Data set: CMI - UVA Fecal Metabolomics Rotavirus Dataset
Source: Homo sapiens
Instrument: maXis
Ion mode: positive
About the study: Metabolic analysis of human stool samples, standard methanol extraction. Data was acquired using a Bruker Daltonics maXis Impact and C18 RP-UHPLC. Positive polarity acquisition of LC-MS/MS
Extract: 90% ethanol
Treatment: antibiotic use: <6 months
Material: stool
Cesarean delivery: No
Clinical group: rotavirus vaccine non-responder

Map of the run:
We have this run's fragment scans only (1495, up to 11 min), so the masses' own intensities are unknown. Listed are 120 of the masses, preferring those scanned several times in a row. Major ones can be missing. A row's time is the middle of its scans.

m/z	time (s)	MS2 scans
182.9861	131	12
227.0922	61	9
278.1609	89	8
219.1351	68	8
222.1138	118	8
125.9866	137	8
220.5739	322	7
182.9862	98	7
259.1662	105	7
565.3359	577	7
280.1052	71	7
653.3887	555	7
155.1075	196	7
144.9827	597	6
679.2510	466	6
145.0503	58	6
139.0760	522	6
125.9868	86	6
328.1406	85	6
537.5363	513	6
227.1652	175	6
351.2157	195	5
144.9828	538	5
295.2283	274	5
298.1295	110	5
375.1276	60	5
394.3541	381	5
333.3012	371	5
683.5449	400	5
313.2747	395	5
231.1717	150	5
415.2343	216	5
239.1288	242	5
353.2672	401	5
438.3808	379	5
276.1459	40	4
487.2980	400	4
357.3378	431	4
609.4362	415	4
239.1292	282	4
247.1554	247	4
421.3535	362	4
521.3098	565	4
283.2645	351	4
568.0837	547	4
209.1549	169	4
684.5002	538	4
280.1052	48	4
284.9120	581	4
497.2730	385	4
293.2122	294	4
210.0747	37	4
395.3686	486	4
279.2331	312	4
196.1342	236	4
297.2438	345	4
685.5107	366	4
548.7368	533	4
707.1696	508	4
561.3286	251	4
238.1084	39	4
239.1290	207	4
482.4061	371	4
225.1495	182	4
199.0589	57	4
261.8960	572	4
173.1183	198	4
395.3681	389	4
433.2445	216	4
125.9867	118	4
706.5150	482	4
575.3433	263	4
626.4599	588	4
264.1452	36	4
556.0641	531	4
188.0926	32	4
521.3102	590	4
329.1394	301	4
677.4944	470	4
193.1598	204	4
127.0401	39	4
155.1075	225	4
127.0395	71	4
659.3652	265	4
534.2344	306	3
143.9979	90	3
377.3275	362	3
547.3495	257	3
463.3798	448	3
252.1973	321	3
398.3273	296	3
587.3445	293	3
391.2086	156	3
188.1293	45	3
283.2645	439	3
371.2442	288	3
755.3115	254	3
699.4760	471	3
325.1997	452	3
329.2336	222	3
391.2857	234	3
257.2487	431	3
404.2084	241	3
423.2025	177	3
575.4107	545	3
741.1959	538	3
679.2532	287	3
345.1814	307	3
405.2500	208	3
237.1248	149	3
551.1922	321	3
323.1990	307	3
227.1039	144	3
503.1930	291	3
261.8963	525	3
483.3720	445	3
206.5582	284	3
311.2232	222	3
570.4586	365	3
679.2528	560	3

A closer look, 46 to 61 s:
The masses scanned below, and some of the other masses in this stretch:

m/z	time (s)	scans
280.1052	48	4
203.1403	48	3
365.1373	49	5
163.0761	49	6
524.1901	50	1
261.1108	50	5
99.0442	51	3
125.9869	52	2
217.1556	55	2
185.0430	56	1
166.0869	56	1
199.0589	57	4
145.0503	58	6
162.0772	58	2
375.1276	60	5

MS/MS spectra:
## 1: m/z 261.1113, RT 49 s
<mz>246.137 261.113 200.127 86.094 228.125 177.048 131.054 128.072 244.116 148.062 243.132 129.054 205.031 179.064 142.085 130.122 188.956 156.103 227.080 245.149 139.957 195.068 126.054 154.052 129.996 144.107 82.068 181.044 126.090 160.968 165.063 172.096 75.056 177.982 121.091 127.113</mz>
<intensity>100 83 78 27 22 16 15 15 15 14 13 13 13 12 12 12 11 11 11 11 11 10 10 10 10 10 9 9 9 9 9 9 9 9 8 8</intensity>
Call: By mass alone: 156.103 C8H14NO2+, 75.056 C2H7N2O+.

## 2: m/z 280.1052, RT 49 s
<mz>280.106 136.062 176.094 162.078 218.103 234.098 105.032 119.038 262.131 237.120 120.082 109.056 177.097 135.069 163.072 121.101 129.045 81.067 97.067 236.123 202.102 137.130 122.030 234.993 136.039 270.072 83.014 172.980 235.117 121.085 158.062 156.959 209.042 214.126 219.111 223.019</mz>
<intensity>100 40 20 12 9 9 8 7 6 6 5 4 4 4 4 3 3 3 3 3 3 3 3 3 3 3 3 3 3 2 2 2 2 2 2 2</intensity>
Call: C11H14N5O4+; most likely C11H13N5O4 as [M+H]+. No structure assigned. Estimated probability 0.77.
Chance of each structure for C11H13N5O4 [M+H]+: decoyinine, C=C1OC(CO)(n2cnc3c(N)ncnc32)C(O)C1O, p=8%; CC(Nc1[nH]cnc2ncnc1-2)C1OC1(CO)C(=O)O (in silico), p=5%; Nc1ncnc2c1ncn2C12COCC(O1)C(O)C2O, p=4%; other, p=83%
Annotated peaks: 105.032 = C5H3N3+•; 120.082 = C8H10N+; 129.045 = C8H5N2+; 135.069 = C8H9NO+•; 136.039 = C7H6NO2+; 136.062 = C5H6N5+; 162.078 = C7H8N5+; 163.072 = C5H11N2O4+; 176.094 = C8H10N5+; 234.098 = C10H12N5O2+ (CH2O2 lost); 280.106 = precursor

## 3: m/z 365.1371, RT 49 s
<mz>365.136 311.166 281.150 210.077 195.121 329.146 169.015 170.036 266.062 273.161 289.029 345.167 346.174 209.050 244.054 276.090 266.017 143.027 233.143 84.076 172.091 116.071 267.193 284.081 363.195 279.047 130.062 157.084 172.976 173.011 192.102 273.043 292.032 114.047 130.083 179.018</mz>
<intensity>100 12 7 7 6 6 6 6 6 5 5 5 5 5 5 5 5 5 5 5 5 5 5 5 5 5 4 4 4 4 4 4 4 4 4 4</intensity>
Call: Best ion formula, uncertain: C20H22NaO5+. This scan alone may not settle the call.

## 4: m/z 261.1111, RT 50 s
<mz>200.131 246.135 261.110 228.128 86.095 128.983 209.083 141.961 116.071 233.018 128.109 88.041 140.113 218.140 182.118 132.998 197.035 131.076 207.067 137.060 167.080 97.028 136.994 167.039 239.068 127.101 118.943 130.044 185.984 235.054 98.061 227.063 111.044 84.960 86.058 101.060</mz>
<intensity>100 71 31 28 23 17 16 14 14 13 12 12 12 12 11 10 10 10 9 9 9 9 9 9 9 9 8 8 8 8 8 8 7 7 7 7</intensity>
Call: By mass alone: 116.071 C5H10NO2+, 98.061 C5H8NO+.

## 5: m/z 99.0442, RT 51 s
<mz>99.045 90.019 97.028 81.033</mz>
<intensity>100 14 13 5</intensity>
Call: C5H7O2+; most likely C5H6O2 as [M+H]+. No structure assigned.

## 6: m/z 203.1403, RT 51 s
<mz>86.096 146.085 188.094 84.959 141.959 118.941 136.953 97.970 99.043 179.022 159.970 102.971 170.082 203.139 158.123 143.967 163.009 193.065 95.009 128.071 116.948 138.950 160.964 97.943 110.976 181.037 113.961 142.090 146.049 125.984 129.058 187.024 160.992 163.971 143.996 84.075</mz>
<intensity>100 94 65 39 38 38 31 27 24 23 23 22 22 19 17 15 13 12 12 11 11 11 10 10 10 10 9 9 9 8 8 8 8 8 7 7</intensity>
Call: Best ion formula, uncertain: C9H19N2O3+. This scan alone may not settle the call. Much of the strong signal is not assigned to this ion.

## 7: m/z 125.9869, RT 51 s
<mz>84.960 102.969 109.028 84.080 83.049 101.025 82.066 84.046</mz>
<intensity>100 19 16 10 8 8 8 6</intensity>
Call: Reads as inorganic or metal-containing ion. Estimated probability 0.80.

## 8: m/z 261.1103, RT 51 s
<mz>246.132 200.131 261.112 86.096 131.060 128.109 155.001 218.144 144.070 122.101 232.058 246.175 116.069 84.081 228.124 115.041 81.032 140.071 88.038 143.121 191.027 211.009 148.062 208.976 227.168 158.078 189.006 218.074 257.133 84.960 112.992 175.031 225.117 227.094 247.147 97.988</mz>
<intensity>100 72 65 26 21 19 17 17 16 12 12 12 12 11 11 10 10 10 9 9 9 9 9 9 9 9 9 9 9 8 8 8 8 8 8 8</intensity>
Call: By mass alone: 140.071 C7H10NO2+, 86.096 C5H12N+, 84.081 C5H10N+. Possible markers: 86.096 (leucine or isoleucine immonium).

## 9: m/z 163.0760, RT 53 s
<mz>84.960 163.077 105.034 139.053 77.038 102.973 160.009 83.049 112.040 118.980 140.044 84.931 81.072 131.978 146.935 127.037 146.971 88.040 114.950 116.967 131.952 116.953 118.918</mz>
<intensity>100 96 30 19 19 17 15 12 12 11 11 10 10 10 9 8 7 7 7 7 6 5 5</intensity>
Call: C10H11O2+; most likely C10H10O2 as [M+H]+. No structure assigned.

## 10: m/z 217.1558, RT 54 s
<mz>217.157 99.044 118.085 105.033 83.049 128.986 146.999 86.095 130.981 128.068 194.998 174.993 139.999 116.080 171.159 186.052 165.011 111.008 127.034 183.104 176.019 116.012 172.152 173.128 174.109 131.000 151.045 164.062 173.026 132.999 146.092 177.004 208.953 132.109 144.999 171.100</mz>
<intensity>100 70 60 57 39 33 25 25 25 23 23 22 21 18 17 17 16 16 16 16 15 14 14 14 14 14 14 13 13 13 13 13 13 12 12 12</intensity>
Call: No annotation.

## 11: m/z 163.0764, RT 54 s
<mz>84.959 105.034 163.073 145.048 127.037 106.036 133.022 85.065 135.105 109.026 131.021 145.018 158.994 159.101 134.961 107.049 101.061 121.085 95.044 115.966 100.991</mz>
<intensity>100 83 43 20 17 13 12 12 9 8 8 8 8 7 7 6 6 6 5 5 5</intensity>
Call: Composition C10H11O2+; not identified further. Much of the strong signal is not assigned to this ion.

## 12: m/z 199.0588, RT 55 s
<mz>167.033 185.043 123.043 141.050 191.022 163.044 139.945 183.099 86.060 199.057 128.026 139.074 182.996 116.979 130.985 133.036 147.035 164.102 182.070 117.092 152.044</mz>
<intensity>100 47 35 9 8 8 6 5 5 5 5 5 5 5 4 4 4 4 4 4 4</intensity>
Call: Composition C7H12NaO5+; not identified further. This scan alone may not settle the call.

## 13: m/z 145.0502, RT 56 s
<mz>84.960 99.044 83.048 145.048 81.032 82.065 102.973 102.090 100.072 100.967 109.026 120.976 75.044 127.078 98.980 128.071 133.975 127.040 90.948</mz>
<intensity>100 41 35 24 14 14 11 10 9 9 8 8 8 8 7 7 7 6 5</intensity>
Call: Composition C6H9O4+; not identified further. Much of the strong signal is not assigned to this ion.

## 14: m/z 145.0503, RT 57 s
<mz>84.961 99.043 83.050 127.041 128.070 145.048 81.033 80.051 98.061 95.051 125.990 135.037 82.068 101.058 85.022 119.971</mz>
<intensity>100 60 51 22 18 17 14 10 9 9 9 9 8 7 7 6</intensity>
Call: Composition C6H9O4+; not identified further.

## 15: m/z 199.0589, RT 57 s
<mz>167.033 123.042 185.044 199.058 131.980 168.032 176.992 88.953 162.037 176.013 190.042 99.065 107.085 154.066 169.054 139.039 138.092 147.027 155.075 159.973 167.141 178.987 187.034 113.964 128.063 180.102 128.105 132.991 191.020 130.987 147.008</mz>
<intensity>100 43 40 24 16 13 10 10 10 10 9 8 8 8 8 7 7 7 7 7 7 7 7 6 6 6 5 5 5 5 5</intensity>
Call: C7H12NaO5+; most likely C7H12O5 as [M+Na]+. No structure assigned. This scan alone may not settle the call. Estimated probability 0.80.
Annotated peaks: 123.042 = C5H8NaO2+ (C2H4O3 lost); 139.039 = C7H7O3+; 147.027 = C3H8NaO5+ (C4H4 lost); 167.033 = C6H8NaO4+ (CH4O lost); 199.058 = precursor

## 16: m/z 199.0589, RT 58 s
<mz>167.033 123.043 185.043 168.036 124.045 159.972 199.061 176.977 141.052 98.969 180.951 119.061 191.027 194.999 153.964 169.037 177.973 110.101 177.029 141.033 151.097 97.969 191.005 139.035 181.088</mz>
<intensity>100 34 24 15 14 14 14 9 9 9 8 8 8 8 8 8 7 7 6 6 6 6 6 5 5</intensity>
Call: Composition C7H12NaO5+; not identified further. This scan alone may not settle the call. Much of the strong signal is not assigned to this ion.

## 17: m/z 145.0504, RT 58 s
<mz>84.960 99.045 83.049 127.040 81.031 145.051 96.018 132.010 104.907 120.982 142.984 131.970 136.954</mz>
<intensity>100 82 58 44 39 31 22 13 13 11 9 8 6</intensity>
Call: Composition C6H9O4+; not identified further.

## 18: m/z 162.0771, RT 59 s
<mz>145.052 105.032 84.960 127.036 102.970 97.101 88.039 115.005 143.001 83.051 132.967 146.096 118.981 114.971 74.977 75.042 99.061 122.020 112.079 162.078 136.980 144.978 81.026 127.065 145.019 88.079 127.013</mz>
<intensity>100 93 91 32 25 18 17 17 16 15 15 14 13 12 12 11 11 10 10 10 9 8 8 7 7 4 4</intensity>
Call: Best ion formula, uncertain: C6H12NO4+. This scan alone may not settle the call. Much of the strong signal is not assigned to this ion.

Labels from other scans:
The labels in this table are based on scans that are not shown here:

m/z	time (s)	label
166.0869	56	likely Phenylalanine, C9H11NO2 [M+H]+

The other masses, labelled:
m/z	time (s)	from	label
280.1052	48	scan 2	probably C11H13N5O4 [M+H]+
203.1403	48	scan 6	tentatively C9H19N2O3+ (the spectrum may be mixed)
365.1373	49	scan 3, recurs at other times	tentatively C20H22NaO5+ (perhaps background, or a peak's tail)
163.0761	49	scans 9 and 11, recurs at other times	probably C10H10O2 [M+H]+ (perhaps background, or a peak's tail)
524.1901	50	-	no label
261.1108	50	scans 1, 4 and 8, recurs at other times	no label (perhaps background, or a peak's tail)
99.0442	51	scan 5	probably C5H6O2 [M+H]+
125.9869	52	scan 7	probably an inorganic or metal-containing ion
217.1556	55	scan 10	no label
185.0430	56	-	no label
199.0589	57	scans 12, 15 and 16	probably C7H12O5 [M+Na]+
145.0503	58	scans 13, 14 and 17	probably C6H9O4+ (the spectrum may be mixed)
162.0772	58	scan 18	tentatively C6H12NO4+ (the spectrum may be mixed)
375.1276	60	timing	probably [2M+Na]+ of the molecule that gives 199.0589 (C7H12O5)

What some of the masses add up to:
- At 57 s, 2 masses probably come from one molecule, C7H12O5: 199.0589 [M+Na]+ and 375.1276 [2M+Na]+.